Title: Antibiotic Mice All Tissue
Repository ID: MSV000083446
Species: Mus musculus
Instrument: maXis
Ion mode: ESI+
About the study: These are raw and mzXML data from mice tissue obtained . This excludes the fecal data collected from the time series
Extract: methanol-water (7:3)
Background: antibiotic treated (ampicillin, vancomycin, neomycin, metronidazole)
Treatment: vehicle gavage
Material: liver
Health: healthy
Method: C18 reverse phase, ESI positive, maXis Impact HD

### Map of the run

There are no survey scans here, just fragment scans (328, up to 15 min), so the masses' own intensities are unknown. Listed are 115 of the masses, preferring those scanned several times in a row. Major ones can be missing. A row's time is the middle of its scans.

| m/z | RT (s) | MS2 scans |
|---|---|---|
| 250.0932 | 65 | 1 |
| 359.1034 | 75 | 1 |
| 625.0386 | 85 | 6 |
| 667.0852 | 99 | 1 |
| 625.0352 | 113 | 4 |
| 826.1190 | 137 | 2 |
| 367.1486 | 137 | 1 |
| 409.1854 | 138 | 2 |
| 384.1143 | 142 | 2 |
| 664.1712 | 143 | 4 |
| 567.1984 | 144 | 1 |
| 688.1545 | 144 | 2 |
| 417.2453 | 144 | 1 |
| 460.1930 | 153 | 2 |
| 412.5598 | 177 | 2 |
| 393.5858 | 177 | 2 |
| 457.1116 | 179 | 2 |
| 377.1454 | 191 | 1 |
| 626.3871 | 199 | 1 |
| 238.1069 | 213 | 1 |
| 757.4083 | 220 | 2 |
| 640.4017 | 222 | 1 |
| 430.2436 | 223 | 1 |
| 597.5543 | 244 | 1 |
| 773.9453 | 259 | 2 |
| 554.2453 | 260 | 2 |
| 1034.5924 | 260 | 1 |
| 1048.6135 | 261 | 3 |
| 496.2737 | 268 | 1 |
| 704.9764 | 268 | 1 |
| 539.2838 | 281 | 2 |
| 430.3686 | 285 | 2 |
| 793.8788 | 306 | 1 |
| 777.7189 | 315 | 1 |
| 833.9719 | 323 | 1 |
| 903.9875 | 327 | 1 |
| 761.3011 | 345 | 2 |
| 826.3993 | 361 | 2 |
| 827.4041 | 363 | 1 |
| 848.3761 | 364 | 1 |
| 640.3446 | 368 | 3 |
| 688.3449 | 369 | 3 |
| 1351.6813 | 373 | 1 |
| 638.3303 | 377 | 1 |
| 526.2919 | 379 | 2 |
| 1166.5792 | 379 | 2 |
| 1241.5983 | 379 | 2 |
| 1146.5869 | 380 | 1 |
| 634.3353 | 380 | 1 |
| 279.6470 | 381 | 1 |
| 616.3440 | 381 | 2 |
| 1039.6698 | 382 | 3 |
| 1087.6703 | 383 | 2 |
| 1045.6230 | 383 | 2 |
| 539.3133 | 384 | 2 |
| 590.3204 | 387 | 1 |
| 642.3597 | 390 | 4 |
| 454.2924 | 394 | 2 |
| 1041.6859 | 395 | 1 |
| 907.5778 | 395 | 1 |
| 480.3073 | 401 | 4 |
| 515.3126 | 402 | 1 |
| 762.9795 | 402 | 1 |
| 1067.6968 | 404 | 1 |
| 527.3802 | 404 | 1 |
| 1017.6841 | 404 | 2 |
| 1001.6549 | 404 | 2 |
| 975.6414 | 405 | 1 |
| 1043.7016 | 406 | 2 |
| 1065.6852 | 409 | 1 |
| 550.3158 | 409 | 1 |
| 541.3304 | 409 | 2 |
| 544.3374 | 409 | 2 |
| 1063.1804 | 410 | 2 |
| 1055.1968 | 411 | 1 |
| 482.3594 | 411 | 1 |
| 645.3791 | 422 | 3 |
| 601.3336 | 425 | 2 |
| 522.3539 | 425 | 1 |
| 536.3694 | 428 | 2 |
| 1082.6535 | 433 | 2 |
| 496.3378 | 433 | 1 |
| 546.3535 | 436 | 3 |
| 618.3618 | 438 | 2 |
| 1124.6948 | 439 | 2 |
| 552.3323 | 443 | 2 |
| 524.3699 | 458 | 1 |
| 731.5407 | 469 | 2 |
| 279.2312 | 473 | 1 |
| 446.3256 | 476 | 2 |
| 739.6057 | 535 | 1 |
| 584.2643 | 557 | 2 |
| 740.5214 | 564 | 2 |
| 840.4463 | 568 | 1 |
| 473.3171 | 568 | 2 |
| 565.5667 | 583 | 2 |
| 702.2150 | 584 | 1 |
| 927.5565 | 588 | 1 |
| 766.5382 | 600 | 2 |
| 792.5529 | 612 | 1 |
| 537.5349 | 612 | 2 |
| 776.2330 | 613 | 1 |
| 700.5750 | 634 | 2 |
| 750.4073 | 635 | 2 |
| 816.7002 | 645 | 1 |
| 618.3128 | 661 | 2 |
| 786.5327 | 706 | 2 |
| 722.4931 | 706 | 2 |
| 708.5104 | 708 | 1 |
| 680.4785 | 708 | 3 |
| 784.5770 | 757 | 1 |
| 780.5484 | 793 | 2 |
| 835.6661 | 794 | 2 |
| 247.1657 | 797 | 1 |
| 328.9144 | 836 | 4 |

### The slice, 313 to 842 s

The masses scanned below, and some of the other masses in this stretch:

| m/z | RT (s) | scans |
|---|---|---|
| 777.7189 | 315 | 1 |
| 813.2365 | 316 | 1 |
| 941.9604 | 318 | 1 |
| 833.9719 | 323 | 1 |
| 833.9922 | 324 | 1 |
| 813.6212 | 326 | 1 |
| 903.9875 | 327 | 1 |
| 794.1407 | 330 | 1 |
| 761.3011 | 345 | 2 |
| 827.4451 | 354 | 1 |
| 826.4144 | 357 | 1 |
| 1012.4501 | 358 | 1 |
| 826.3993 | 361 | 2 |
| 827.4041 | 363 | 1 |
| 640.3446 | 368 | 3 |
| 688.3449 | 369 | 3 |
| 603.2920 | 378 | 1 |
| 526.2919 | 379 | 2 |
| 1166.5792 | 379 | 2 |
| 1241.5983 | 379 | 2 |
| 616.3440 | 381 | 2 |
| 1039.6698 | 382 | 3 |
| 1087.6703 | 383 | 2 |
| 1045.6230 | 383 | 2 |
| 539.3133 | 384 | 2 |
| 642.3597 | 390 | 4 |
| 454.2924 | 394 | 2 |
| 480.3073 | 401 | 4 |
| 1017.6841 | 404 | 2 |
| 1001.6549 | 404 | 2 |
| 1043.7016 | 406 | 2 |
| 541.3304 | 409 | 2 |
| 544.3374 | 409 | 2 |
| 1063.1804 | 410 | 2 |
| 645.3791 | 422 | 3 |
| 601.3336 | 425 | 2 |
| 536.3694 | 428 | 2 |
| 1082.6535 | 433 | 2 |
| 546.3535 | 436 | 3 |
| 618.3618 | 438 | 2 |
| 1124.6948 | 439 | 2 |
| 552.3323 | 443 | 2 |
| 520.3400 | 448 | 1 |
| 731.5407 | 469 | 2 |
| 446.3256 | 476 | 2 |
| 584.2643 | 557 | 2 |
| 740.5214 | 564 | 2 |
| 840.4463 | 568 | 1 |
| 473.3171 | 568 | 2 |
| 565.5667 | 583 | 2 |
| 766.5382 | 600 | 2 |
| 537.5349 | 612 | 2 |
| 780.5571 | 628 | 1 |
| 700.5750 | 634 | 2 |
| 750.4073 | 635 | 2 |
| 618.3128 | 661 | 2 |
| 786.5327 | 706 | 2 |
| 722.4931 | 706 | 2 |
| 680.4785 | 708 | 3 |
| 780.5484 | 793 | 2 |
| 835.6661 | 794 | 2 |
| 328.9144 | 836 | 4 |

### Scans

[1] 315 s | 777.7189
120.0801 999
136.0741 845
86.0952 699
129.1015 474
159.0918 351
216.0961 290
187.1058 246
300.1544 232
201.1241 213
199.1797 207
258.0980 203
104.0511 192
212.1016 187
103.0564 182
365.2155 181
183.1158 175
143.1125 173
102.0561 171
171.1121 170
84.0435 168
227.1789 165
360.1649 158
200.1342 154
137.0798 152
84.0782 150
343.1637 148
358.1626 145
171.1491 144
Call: By mass alone: 171.1491 C9H19N2O+, 120.0801 C8H10N+, 84.0435 C4H6NO+.

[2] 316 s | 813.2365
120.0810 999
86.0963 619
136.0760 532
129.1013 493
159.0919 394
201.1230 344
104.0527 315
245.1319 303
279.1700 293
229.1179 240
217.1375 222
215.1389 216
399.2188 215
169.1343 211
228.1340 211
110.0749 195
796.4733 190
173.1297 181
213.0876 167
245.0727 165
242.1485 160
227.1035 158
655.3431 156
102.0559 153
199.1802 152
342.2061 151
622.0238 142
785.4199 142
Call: By mass alone: 136.0760 C8H10NO+, 120.0810 C8H10N+, 86.0963 C5H12N+.

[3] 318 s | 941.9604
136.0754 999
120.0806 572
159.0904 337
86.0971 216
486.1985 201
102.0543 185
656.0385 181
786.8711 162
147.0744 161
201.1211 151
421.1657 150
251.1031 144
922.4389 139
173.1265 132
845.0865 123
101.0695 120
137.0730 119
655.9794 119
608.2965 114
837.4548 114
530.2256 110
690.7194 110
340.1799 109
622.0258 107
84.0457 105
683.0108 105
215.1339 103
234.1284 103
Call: By mass alone: 159.0904 C10H11N2+, 120.0806 C8H10N+, 102.0543 C4H8NO2+, 86.0971 C5H12N+.

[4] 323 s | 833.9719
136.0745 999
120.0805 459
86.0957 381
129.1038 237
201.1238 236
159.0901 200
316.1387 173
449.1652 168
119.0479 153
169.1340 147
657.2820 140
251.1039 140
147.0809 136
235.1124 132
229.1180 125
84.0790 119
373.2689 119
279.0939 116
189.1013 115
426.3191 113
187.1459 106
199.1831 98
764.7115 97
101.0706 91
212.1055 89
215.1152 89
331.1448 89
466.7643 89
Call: By mass alone: 169.1340 C9H17N2O+, 120.0805 C8H10N+, 101.0706 C4H9N2O+, 86.0957 C5H12N+.

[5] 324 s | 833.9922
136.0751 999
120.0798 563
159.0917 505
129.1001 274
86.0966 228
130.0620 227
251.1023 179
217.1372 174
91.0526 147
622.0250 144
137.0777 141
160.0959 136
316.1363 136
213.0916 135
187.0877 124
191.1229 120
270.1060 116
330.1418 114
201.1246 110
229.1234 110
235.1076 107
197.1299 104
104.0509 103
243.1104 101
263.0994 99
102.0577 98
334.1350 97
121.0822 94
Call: By mass alone: 120.0798 C8H10N+, 86.0966 C5H12N+.

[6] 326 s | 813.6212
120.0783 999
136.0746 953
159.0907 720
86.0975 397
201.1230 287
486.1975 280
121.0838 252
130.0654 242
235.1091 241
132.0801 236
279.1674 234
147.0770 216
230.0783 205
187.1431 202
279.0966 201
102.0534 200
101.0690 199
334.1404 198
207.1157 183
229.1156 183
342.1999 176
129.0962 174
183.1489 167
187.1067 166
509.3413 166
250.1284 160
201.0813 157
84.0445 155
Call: By mass alone: 159.0907 C10H11N2+, 132.0801 C9H10N+, 130.0654 C9H8N+, 84.0445 C4H6NO+.

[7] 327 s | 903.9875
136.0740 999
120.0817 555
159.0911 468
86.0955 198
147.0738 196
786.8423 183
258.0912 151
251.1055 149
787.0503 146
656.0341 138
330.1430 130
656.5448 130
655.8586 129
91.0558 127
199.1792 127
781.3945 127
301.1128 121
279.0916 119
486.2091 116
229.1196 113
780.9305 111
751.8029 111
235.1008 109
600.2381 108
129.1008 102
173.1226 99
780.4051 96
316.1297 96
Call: By mass alone: 159.0911 C10H11N2+, 86.0955 C5H12N+.

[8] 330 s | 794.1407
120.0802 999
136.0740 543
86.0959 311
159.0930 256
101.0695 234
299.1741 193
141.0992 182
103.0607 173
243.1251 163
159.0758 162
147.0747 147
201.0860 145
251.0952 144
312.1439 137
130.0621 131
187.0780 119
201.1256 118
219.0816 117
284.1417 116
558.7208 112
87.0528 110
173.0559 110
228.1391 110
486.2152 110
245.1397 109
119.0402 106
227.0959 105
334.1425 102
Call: By mass alone: 159.0758 C6H11N2O3+, 120.0802 C8H10N+, 86.0959 C5H12N+.

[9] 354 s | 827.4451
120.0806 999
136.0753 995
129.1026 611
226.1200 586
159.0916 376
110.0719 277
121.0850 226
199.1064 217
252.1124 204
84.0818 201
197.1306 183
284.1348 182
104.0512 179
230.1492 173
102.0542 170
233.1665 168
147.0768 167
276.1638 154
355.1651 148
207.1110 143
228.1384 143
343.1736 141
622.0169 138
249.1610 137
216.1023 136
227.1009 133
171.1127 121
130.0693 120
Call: By mass alone: 159.0916 C10H11N2+, 129.1026 C6H13N2O+, 120.0806 C8H10N+, 102.0542 C4H8NO2+.

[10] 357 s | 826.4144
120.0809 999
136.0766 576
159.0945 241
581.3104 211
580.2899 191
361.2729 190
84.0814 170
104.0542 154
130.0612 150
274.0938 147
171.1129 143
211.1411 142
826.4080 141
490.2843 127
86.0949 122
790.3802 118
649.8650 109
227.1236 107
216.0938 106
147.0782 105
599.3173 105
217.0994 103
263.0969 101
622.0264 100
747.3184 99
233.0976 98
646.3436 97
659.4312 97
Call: By mass alone: 120.0809 C8H10N+, 84.0814 C5H10N+.

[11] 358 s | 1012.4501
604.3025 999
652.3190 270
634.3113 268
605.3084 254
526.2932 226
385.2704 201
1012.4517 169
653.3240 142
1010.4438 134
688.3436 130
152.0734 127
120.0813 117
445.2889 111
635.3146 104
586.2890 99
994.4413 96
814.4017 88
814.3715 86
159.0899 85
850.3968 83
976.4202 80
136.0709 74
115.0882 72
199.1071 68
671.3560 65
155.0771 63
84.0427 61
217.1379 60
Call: Mass differences fit C12H20O10 to 688.3436. By mass alone: 120.0813 C8H10N+.

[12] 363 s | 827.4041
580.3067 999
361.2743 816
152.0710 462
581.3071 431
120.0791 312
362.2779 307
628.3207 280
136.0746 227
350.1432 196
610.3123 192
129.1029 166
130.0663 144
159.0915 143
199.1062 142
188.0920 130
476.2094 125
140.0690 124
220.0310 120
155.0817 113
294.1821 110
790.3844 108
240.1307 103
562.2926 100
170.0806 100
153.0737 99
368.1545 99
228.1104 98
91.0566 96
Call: By mass alone: 159.0915 C10H11N2+, 152.0710 C8H10NO2+.

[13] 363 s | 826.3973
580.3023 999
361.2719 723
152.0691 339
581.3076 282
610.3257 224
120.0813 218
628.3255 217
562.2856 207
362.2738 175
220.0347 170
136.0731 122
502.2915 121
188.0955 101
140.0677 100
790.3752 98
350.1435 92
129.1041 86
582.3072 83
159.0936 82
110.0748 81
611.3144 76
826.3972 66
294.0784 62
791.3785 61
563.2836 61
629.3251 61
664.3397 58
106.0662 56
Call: Mass differences fit C12H20O10 to 502.2915. By mass alone: 120.0813 C8H10N+.

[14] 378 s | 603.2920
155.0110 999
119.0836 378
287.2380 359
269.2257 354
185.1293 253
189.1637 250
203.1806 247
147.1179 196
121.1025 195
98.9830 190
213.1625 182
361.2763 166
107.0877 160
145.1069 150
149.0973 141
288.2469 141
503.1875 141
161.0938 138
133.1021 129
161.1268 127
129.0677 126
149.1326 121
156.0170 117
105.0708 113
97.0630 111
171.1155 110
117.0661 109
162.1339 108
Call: Tentative composition C29H48O11P+. Another ion of the same compound would help confirm this.

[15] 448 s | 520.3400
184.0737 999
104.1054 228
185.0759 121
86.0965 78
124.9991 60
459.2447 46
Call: Ion C26H51NO7P+, likely [M+H]+ of C26H50NO7P; structure open. Estimated probability 0.96. Class: Glycerophospholipids.
Peaks: 86.0965: C5H12N+ | 124.9991: C2H6O4P+

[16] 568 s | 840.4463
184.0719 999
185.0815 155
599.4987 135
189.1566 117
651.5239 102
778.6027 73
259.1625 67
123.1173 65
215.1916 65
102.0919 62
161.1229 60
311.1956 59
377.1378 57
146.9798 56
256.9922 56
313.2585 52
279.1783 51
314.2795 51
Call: By mass alone: 123.1173 C9H15+, 102.0919 C5H12NO+.

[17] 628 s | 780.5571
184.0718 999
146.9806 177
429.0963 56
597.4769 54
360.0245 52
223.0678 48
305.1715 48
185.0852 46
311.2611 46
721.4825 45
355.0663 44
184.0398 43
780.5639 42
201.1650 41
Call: Tentative composition C44H79NO8P+. Estimated probability 0.89.
Peaks: 184.0398: C11H6NO2+ | 721.4825: C41H70O8P+

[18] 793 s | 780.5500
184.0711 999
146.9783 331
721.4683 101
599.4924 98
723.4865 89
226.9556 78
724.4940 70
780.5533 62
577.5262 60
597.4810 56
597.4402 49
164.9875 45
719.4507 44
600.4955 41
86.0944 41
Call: Ion formula C44H79NO8P+; adduct and structure open. This scan alone may not settle the call.

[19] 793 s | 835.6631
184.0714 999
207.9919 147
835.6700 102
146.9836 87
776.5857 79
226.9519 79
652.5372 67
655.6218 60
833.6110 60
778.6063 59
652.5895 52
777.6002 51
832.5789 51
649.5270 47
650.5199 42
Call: Ion formula C47H93N2NaO6P+; adduct and structure open.

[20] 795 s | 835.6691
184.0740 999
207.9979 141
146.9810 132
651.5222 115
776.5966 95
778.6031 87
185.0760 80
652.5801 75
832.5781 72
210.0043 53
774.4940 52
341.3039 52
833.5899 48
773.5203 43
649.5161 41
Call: Likely the lipid SM 44:5;O2 (C49H91N2O6P, [M+H]+). Estimated probability 0.77.
Peaks: 341.3039: C21H41O3+ | 651.5222: C38H72N2O4P+ | 776.5966: C46H83NO6P+

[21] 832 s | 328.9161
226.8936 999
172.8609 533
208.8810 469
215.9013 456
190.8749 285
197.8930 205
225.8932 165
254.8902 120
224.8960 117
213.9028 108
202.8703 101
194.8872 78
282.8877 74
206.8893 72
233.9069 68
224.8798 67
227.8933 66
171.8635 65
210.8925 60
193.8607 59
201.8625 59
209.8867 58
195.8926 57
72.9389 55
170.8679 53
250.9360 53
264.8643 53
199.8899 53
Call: Likely inorganic or metal-containing ion. Estimated probability 0.80.

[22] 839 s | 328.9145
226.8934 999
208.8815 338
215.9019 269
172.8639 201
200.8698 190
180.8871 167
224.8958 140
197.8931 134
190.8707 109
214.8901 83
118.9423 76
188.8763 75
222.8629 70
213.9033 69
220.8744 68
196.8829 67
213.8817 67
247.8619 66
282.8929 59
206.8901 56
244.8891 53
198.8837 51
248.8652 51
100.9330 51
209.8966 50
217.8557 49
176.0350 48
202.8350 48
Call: Likely inorganic or metal-containing ion. Estimated probability 0.80.

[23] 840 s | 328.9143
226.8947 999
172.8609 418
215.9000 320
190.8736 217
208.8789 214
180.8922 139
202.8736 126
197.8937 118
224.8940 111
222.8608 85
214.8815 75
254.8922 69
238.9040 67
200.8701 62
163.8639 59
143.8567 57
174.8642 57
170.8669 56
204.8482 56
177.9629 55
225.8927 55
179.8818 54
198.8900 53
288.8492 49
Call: Likely inorganic or metal-containing ion. Estimated probability 0.80.

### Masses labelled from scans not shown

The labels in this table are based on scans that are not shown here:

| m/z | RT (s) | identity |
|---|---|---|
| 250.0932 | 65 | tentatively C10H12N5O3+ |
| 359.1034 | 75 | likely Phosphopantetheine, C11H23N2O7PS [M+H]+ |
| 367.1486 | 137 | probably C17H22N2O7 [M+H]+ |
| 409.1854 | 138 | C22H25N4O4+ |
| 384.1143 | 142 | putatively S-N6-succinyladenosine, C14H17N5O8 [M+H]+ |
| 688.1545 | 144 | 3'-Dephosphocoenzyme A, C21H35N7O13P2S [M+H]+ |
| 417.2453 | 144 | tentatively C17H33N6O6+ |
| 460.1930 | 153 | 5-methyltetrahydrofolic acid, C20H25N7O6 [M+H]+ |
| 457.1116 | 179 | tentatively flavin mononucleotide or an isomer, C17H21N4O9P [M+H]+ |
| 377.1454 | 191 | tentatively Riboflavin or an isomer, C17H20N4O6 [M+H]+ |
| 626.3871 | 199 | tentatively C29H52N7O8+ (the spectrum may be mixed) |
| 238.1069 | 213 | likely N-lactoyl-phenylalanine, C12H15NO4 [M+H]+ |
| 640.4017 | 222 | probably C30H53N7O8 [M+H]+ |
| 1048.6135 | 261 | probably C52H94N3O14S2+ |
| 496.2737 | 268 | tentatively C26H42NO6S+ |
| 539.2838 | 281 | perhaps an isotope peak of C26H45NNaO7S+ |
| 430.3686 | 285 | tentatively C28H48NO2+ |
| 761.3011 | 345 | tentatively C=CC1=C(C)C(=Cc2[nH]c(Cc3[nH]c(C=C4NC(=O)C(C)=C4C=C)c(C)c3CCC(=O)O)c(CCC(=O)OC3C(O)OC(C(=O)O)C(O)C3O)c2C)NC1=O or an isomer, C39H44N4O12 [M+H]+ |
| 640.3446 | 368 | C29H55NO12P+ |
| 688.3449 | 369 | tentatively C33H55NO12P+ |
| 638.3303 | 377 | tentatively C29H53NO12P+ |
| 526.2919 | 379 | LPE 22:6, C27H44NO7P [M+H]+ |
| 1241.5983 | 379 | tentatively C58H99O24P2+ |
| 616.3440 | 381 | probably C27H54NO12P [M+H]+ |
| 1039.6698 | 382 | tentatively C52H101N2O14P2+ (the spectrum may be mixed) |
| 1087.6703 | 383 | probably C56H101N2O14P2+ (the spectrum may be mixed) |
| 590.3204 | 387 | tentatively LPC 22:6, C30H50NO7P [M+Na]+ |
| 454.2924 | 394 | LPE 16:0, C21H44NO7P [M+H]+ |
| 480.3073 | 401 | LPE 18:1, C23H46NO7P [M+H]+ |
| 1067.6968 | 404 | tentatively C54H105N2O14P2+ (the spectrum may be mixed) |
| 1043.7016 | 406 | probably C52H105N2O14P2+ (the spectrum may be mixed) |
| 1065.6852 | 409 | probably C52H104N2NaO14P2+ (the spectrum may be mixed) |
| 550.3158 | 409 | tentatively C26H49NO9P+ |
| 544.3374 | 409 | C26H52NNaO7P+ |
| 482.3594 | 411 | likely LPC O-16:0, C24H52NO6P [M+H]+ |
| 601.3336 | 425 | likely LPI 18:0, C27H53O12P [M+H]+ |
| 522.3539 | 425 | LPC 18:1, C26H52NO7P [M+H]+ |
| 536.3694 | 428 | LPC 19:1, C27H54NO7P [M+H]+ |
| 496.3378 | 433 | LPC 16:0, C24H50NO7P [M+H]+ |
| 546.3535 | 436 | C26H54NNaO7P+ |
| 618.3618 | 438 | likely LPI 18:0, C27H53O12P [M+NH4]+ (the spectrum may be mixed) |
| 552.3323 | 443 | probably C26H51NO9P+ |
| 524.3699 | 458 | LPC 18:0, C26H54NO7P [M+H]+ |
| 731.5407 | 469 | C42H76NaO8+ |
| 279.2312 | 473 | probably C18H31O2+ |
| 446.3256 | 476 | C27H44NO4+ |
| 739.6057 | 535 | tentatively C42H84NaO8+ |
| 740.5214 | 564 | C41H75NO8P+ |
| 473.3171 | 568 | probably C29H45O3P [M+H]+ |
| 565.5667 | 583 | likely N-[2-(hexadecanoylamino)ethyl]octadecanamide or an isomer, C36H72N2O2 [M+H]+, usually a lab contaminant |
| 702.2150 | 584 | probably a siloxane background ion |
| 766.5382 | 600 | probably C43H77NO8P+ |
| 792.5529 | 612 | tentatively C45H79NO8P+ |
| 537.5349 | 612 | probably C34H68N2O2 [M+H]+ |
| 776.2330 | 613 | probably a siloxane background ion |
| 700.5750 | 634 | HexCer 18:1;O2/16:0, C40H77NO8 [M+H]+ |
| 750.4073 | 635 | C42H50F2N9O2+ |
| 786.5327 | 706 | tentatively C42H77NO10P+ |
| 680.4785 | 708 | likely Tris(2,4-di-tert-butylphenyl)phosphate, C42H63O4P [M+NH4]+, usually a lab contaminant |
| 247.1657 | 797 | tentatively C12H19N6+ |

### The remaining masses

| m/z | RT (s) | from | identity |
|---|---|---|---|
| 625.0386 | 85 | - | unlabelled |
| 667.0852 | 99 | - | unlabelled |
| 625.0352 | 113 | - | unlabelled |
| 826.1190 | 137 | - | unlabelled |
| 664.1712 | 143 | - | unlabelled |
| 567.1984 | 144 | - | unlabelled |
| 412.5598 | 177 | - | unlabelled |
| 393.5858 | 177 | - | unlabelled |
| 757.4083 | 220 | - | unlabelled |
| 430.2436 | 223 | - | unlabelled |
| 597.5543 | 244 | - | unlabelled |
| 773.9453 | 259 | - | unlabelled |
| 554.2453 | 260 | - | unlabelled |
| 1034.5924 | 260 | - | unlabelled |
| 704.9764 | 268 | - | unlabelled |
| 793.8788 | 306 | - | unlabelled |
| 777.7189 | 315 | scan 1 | unlabelled |
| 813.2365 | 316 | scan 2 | unlabelled |
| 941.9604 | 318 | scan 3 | unlabelled |
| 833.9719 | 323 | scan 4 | unlabelled |
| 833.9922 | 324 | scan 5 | unlabelled |
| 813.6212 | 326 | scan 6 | unlabelled |
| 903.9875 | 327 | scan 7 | unlabelled |
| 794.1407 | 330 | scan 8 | unlabelled |
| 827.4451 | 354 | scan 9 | unlabelled |
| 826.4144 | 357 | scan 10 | unlabelled |
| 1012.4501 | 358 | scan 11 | unlabelled |
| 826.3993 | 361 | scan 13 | unlabelled |
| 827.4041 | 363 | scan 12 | unlabelled |
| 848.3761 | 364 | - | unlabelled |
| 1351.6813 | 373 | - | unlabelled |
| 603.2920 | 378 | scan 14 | tentatively C29H48O11P+ |
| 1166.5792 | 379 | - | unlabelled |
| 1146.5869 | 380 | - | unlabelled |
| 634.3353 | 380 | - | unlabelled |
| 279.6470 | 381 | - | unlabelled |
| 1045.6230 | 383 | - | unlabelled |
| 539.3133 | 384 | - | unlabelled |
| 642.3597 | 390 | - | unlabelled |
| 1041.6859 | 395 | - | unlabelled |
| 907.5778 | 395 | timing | probably [2M+H]+ of the molecule that gives 454.2924 (LPE 16:0) |
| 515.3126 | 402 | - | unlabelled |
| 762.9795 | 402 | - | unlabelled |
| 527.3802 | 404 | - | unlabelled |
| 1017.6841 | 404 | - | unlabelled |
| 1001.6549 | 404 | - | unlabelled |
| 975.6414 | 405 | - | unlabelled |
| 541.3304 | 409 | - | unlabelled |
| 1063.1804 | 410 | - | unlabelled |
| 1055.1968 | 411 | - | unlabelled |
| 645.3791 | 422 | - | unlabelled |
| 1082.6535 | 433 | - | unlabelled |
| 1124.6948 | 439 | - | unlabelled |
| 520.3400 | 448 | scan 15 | probably C26H50NO7P [M+H]+ |
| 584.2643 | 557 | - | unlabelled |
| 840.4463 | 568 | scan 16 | unlabelled |
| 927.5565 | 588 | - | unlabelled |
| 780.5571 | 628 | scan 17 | tentatively C44H79NO8P+ |
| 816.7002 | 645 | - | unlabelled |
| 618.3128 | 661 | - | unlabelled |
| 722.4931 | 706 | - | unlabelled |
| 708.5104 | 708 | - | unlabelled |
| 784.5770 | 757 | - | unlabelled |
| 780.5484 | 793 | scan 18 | probably C44H79NO8P+ |
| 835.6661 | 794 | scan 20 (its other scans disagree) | likely SM 44:5;O2, C49H91N2O6P [M+H]+ |
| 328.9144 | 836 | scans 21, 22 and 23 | probably an inorganic or metal-containing ion |

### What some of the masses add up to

- At 394 s, 2 masses probably come from one molecule, LPE 16:0 (C21H44NO7P): 454.2924 [M+H]+ and 907.5778 [2M+H]+.